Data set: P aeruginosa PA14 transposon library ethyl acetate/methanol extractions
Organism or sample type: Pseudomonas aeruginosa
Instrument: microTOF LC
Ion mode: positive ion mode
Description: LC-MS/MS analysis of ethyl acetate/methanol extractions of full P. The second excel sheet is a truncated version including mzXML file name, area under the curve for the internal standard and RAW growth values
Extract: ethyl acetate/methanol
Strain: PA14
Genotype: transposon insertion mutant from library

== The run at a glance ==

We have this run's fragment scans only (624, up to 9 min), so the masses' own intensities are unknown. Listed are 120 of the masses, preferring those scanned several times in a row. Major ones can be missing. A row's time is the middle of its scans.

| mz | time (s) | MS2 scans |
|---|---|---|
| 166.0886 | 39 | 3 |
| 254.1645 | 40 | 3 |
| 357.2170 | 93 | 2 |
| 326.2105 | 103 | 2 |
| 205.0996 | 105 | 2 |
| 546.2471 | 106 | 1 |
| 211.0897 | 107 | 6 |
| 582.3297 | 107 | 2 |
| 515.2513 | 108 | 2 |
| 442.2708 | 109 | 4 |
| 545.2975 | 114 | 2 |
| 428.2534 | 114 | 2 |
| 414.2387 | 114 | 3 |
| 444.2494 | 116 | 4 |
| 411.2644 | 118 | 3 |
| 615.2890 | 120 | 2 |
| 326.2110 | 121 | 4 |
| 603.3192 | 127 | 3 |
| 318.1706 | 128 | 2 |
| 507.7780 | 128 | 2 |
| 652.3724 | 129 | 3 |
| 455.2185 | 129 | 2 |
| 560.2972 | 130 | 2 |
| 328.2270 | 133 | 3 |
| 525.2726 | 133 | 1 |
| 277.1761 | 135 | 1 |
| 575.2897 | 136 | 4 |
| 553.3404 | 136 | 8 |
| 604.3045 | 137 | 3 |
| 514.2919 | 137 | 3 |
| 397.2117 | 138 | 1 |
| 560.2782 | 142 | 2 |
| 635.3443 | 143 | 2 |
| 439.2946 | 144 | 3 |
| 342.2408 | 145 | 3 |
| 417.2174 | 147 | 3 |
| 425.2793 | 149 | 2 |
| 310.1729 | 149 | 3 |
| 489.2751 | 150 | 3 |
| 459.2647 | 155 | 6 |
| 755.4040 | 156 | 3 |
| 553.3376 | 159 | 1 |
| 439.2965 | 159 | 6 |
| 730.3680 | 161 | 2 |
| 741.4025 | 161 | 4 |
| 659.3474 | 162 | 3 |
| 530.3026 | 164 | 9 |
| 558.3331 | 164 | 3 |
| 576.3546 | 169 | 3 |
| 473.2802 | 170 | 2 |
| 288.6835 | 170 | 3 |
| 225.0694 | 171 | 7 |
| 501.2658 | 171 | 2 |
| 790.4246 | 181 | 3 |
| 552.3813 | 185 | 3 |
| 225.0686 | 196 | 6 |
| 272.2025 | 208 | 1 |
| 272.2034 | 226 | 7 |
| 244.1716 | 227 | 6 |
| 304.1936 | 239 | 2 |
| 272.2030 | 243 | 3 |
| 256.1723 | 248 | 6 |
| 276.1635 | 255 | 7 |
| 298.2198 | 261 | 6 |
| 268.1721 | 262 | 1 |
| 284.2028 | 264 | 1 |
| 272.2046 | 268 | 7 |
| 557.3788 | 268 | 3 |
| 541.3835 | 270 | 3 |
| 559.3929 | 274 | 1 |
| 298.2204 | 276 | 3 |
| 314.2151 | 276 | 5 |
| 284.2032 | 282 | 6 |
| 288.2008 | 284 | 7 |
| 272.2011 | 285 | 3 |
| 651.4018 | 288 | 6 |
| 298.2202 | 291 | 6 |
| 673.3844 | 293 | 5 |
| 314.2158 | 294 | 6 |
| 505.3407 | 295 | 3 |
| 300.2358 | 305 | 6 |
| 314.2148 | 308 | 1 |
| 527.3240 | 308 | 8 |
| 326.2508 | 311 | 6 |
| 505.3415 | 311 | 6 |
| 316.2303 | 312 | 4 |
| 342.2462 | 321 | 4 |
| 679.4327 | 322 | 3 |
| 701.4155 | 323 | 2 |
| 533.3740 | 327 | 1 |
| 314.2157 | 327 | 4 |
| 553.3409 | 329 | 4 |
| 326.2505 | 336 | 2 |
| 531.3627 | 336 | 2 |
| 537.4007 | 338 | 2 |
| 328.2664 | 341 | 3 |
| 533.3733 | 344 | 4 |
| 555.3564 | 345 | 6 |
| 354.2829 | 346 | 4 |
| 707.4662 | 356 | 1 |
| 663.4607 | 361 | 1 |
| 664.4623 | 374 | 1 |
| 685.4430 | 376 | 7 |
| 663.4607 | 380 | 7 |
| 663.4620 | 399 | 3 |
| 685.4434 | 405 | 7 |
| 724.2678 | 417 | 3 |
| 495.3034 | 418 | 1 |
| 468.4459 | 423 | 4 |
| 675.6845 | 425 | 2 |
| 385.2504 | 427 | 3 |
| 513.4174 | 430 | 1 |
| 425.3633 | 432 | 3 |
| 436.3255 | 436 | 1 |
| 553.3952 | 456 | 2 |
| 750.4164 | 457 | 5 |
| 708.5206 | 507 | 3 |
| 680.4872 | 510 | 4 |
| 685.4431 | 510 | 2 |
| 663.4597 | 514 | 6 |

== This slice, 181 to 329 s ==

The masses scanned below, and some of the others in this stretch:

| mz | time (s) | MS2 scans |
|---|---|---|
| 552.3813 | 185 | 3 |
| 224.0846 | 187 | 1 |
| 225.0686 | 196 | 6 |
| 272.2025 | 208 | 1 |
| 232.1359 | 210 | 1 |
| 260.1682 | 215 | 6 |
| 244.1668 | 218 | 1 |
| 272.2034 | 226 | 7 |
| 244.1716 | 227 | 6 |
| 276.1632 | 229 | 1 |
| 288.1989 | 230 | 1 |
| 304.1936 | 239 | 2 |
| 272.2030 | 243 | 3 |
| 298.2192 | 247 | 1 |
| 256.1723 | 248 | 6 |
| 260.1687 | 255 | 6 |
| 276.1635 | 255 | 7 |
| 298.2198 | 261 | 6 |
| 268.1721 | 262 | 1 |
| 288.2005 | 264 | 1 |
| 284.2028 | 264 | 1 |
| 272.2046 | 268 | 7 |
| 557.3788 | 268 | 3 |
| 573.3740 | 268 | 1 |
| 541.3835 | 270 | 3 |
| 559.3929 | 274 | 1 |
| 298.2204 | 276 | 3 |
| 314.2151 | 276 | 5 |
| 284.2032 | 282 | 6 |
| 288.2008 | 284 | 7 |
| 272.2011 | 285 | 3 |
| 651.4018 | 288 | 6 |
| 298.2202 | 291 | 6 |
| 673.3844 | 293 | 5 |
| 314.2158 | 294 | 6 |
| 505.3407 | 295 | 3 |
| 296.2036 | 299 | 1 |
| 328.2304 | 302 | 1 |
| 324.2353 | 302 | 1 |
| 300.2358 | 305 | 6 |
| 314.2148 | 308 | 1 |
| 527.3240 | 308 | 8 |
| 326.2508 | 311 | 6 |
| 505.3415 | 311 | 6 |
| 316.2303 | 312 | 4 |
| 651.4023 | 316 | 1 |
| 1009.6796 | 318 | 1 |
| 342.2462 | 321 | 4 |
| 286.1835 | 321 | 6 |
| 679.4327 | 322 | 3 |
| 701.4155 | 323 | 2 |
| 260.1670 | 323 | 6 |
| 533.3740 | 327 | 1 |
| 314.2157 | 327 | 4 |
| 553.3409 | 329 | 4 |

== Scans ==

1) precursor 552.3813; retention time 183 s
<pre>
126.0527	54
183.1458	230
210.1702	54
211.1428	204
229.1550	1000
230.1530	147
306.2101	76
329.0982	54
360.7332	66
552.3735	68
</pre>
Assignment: Tentative composition C28H50N5O6+. This scan alone may not settle the call.
Candidates for C28H49N5O6 [M+H]+, with the chance of each:
CCC(C)C(N)C(=O)N1CCCC1C(=O)NC(C(=O)N1CCCC1C(=O)NC(C(=O)O)C(C)CC)C(C)CC (in silico) 0.08
CC(C)CC(N)C(=O)N1CCCC1C(=O)NC(CC(C)C)C(=O)N1CCCC1C(=O)NC(CC(C)C)C(=O)O 0.03
not listed 0.89
Annotated peaks:
m/z 552.3735 C28H50N5O6+ precursor
m/z 306.2101 C12H28N5O4+
m/z 230.1530 C15H20NO+
m/z 229.1550 C11H21N2O3+
m/z 211.1428 C11H19N2O2+
m/z 210.1702 C10H20N5+

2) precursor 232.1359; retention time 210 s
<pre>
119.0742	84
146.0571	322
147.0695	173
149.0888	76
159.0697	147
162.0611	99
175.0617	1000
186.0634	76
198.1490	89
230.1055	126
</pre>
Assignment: Ion C14H18NO2+, likely [M+H]+ of C14H17NO2; structure open. This scan alone may not settle the call.

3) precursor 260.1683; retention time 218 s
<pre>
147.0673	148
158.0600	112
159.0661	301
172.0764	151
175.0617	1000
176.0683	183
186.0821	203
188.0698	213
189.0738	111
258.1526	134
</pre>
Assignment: Likely calcium adduct ion: CaC15H26N+.

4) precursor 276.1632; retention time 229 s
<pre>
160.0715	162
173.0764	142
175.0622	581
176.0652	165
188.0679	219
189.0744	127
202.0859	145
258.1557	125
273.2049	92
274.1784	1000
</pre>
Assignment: Tentative composition C16H22NO3+. This scan alone may not settle the call. Some main peaks are unassigned, so the spectrum may be mixed.

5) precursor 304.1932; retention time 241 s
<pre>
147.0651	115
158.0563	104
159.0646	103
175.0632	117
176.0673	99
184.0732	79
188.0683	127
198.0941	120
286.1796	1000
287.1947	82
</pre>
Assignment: Tentative composition C18H26NO3+. This scan alone may not settle the call.
Annotated peaks:
m/z 286.1796 C18H24NO2+
m/z 188.0683 C11H10NO2+

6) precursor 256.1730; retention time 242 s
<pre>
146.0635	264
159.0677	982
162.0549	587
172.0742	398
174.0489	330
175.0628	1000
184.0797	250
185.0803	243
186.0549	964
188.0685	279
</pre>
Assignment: Tentative composition C17H22NO+. This scan alone may not settle the call. Some main peaks are unassigned, so the spectrum may be mixed.

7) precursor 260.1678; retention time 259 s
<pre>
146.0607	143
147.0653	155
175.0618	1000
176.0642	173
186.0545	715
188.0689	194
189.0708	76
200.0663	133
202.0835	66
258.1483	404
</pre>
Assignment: Tentative composition C16H22NO2+. This scan alone may not settle the call.

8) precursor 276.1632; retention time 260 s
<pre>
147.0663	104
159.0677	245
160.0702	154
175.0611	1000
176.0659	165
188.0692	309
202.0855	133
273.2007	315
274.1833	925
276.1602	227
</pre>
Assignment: Tentative composition C16H22NO3+. This scan alone may not settle the call.
Candidates, with the chance of each:
2-heptyl-1,3-dihydroxyquinolin-4-one, CCCCCCCc1c(O)c(=O)c2ccccc2n1O as [M+H]+ 0.08
1-hydroxy-2-(7-hydroxyheptyl)quinolin-1-ium-4-ol, OCCCCCCCc1cc(O)c2ccccc2[n+]1O as [M+H]+ 0.06
3-hydroxy-2-(7-hydroxyheptyl)-1H-quinolin-4-one, OCCCCCCCc1nc2ccccc2c(O)c1O as [M+H]+ (in silico) 0.06
not listed 0.80
Annotated peaks:
m/z 276.1602 C16H22NO3+ precursor
m/z 202.0855 C12H12NO2+
m/z 188.0692 C11H10NO2+

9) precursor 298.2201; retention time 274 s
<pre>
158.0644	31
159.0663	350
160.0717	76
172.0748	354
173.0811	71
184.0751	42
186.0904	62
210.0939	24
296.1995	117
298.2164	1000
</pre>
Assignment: Tentatively CCCCCCCCC=CCc1cc(=O)c2ccccc2[nH]1 or a related isomer (C20H27NO, [M+H]+). Likely class: Quinolines and derivatives.
Annotated peaks:
m/z 298.2164 C20H28NO+ precursor
m/z 186.0904 C12H12NO+
m/z 184.0751 C12H10NO+
m/z 172.0748 C11H10NO+

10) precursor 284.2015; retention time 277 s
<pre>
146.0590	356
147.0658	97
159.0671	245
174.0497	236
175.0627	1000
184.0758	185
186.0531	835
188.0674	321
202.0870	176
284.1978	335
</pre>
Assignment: Likely calcium adduct ion: CaC13H30N3O+.

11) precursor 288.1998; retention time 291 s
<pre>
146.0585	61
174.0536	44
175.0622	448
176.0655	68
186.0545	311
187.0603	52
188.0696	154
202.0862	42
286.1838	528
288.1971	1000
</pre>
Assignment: Likely calcium adduct ion: CaC17H30N+.

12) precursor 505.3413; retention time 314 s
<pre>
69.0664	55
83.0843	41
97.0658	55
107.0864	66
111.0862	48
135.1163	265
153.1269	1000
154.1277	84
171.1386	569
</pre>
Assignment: [M+H]+ of C26H48O9; probably Rha-C10-C10, CCCCCCCC(CC(=O)O)OC(=O)CC(CCCCCCC)OC1OC(C)C(O)C(O)C1O or a near isomer. Likely class: Fatty Acyls.
Annotated peaks:
m/z 171.1386 C10H19O2+
m/z 153.1269 C10H17O+
m/z 135.1163 C10H15+
m/z 107.0864 C8H11+
m/z 97.0658 C6H9O+
m/z 83.0843 C6H11+

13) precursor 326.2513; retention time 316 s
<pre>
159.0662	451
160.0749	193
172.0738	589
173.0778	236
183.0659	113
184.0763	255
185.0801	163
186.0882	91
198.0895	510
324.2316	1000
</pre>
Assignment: Ion C22H32NO+, likely [M+H]+ of C22H31NO; structure open. Likely class: Quinolines and derivatives.
Annotated peaks:
m/z 198.0895 C13H12NO+
m/z 184.0763 C12H10NO+
m/z 172.0738 C11H10NO+
m/z 160.0749 C10H10NO+

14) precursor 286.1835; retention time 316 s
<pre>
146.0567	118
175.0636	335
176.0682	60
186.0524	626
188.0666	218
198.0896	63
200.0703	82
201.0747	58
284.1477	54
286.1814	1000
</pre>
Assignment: Tentative composition C18H24NO2+. This scan alone may not settle the call.

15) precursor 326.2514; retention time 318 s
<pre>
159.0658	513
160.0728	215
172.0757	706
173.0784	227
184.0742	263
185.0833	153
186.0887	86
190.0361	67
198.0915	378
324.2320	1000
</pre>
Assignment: Ion C22H32NO+, likely [M+H]+ of C22H31NO; structure open.

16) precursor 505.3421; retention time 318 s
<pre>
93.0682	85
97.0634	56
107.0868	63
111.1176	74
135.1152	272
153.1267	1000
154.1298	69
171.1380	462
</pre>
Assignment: [M+H]+ of C26H48O9; probably Rha-C10-C10, CCCCCCCC(CC(=O)O)OC(=O)CC(CCCCCCC)OC1OC(C)C(O)C(O)C1O or a near isomer. Likely class: Fatty Acyls.
Annotated peaks:
m/z 171.1380 C10H19O2+
m/z 153.1267 C10H17O+
m/z 135.1152 C10H15+
m/z 111.1176 C8H15+
m/z 107.0868 C8H11+
m/z 97.0634 C6H9O+
m/z 93.0682 C7H9+

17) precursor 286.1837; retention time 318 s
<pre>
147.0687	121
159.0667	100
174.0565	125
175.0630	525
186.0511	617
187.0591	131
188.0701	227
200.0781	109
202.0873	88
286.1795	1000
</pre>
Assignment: Likely calcium adduct ion: CaC15H29NNa+.

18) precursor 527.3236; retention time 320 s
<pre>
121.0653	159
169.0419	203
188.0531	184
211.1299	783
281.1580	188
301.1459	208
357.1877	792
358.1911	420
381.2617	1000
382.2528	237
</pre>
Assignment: Appears at about the same time as scan 12, and together they fit one molecule, C26H48O9, as [M+H]+ there and [M+Na]+ here. Tentatively Rha-C10-C10, CCCCCCCC(CC(=O)O)OC(=O)CC(CCCCCCC)OC1OC(C)C(O)C(O)C1O or a related isomer (C26H48O9, [M+Na]+).
Annotated peaks:
m/z 381.2617 C20H38NaO5+
m/z 301.1459 C11H25O9+
m/z 281.1580 C12H25O7+
m/z 211.1299 C10H20NaO3+
m/z 121.0653 C8H9O+

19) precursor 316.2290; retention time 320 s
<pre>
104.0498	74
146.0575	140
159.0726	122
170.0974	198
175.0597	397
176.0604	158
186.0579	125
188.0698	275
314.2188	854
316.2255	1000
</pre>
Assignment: Likely calcium adduct ion: CaC17H35NNa+.

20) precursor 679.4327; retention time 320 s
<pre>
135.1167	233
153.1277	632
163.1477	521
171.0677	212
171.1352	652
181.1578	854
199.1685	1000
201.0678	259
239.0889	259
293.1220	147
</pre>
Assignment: Ion C34H63O13+, likely [M+H]+ of C34H62O13; structure open. This scan alone may not settle the call.
Candidates for C34H62O13 [M+H]+, with the chance of each:
CCCCCCCCCC(CC(=O)O)OC(=O)CC(CCCCCCC)OC1OC(C)C(O)C(O)C1OC1OC(C)C(O)C(O)C1O 0.13
CCCCCCCCCC(CC(=O)OC(CCCCCCC)CC(=O)O)OC1OC(C)C(O)C(O)C1OC1OC(C)C(O)C(O)C1O 0.11
CCCCCCCCCC(CC(=O)O)OC(=O)CC(CCCCCCC)OC1OC(C)C(O)C(OC2OC(C)C(O)C(O)C2O)C1O 0.03
not listed 0.73
Annotated peaks:
m/z 293.1220 C12H21O8+
m/z 239.0889 C12H15O5+
m/z 201.0678 C16H9+
m/z 199.1685 C12H23O2+
m/z 181.1578 C12H21O+
m/z 163.1477 C12H19+
m/z 153.1277 C10H17O+
m/z 135.1167 C10H15+

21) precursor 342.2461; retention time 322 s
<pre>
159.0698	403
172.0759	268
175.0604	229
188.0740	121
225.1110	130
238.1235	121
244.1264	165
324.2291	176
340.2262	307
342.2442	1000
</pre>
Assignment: Tentative composition C22H32NO2+. This scan alone may not settle the call.

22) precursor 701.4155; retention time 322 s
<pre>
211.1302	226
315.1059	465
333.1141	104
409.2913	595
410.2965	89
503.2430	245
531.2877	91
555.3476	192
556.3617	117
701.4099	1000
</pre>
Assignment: Elutes with scan 20, and together they fit one molecule, C34H62O13, as [M+H]+ there and [M+Na]+ here. Tentatively CCCCCCCCCC(CC(=O)O)OC(=O)CC(CCCCCCC)OC1OC(C)C(O)C(O)C1OC1OC(C)C(O)C(O)C1O or a related isomer (C34H62O13, [M+Na]+). Likely class: Fatty Acyls.
Candidates for C34H62O13 [M+Na]+, with the chance of each:
CCCCCCCCCC(CC(=O)O)OC(=O)CC(CCCCCCC)OC1OC(C)C(O)C(O)C1OC1OC(C)C(O)C(O)C1O 0.38
not listed 0.62
Annotated peaks:
m/z 701.4099 C34H62NaO13+ precursor
m/z 555.3476 C28H52NaO9+
m/z 211.1302 C10H20NaO3+

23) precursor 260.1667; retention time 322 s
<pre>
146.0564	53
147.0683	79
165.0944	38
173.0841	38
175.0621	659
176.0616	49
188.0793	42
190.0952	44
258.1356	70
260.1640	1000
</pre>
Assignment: Tentatively 2-heptyl-3-hydroxy-4(1H)-Quinolone, CCCCCCCc1nc2ccccc2c(O)c1O or a related isomer (C16H21NO2, [M+H]+).
Candidates for C16H21NO2 [M+H]+, with the chance of each:
2-heptyl-3-hydroxy-4(1H)-Quinolone, CCCCCCCc1nc2ccccc2c(O)c1O 0.30
not listed 0.70

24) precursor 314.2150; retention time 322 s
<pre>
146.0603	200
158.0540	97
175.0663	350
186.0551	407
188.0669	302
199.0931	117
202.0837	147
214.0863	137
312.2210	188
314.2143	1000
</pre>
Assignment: Tentative composition C20H28NO2+. This scan alone may not settle the call.

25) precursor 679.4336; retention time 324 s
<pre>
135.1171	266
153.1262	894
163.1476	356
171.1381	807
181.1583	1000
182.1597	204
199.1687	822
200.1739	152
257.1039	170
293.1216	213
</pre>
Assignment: Comes out with scan 22, and together they fit one molecule, C34H62O13, as [M+Na]+ there and [M+H]+ here. From this scan alone: Tentatively CCCCCCCCCC(CC(=O)OC(CCCCCCC)CC(=O)O)OC1OC(C)C(O)C(O)C1OC1OC(C)C(O)C(O)C1O or a related isomer (C34H62O13, [M+H]+). Likely class: Fatty Acyls.
Candidates for C34H62O13 [M+H]+, with the chance of each:
CCCCCCCCCC(CC(=O)OC(CCCCCCC)CC(=O)O)OC1OC(C)C(O)C(O)C1OC1OC(C)C(O)C(O)C1O 0.18
CCCCCCCCCC(CC(=O)O)OC(=O)CC(CCCCCCC)OC1OC(C)C(O)C(O)C1OC1OC(C)C(O)C(O)C1O 0.14
not listed 0.68
Annotated peaks:
m/z 293.1216 C12H21O8+
m/z 257.1039 C12H17O6+
m/z 199.1687 C12H23O2+
m/z 181.1583 C12H21O+
m/z 171.1381 C10H19O2+
m/z 163.1476 C12H19+
m/z 153.1262 C10H17O+
m/z 135.1171 C10H15+

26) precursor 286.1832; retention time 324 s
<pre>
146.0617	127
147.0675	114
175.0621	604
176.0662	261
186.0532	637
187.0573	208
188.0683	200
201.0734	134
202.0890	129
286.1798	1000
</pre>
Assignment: Likely calcium adduct ion: CaC15H29NNa+.

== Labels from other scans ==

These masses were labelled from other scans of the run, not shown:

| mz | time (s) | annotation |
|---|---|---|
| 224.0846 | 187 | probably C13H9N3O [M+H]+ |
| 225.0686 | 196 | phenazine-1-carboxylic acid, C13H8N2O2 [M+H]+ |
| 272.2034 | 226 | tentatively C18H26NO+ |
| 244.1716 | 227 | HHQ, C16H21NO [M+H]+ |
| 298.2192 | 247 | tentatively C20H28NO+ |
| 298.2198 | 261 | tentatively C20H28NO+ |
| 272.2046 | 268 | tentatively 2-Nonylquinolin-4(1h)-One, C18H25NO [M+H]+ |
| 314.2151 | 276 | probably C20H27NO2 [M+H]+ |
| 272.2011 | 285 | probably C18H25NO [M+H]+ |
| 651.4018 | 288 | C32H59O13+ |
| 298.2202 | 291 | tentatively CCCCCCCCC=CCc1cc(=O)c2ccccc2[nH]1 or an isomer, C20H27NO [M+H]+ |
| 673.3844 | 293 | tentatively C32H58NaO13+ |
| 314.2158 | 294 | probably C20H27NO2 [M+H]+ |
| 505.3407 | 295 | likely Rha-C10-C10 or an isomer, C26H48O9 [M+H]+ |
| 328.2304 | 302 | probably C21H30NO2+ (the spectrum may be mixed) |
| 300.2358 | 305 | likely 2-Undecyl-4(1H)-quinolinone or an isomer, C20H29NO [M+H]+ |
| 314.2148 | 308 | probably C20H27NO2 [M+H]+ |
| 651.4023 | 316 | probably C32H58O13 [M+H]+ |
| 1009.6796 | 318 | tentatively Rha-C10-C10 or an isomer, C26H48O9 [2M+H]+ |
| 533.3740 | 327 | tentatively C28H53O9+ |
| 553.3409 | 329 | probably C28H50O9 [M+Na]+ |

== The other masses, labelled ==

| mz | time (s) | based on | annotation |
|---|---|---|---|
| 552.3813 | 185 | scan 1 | tentatively C28H50N5O6+ |
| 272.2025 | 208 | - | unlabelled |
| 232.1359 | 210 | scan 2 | probably C14H17NO2 [M+H]+ |
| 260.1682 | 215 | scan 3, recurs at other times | probably a calcium adduct ion (perhaps background, or a peak's tail) |
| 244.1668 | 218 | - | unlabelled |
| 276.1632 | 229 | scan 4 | tentatively C16H22NO3+ (the spectrum may be mixed) |
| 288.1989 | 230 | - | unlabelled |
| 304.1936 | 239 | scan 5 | tentatively C18H26NO3+ |
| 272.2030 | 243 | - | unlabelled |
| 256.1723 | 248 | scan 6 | tentatively C17H22NO+ (the spectrum may be mixed) |
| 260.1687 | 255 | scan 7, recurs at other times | tentatively C16H22NO2+ (perhaps background, or a peak's tail) |
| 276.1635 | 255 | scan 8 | tentatively C16H22NO3+ |
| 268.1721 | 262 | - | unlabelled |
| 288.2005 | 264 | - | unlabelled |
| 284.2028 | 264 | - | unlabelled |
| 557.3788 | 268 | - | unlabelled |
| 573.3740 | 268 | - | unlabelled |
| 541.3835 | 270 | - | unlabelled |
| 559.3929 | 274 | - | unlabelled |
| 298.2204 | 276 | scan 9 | tentatively CCCCCCCCC=CCc1cc(=O)c2ccccc2[nH]1 or an isomer, C20H27NO [M+H]+ |
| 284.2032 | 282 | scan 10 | probably a calcium adduct ion |
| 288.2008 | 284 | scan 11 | probably a calcium adduct ion |
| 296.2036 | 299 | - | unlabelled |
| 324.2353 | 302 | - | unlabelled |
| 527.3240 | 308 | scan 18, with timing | probably [M+Na]+ of the molecule that gives 505.3415 (likely Rha-C10-C10 or an isomer) |
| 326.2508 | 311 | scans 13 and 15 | probably C22H31NO [M+H]+ |
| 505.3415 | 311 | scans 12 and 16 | likely Rha-C10-C10 or an isomer, C26H48O9 [M+H]+ |
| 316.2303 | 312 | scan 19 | probably a calcium adduct ion |
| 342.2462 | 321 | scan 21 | tentatively C22H32NO2+ |
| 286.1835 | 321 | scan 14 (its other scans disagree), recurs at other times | tentatively C18H24NO2+ (perhaps background, or a peak's tail) |
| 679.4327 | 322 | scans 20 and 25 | tentatively CCCCCCCCCC(CC(=O)OC(CCCCCCC)CC(=O)O)OC1OC(C)C(O)C(O)C1OC1OC(C)C(O)C(O)C1O or an isomer, C34H62O13 [M+H]+ |
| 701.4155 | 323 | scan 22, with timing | tentatively CCCCCCCCCC(CC(=O)O)OC(=O)CC(CCCCCCC)OC1OC(C)C(O)C(O)C1OC1OC(C)C(O)C(O)C1O or an isomer, C34H62O13 [M+Na]+, though it may just be [M+Na]+ of the molecule that gives 679.4327 (C34H62O13) |
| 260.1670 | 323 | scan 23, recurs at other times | tentatively 2-heptyl-3-hydroxy-4(1H)-Quinolone or an isomer, C16H21NO2 [M+H]+ (perhaps background, or a peak's tail) |
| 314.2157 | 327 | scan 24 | tentatively C20H28NO2+ |

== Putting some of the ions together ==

- At 311 s, 2 masses probably come from one molecule, likely Rha-C10-C10 or an isomer (C26H48O9): 505.3415 [M+H]+ and 527.3240 [M+Na]+.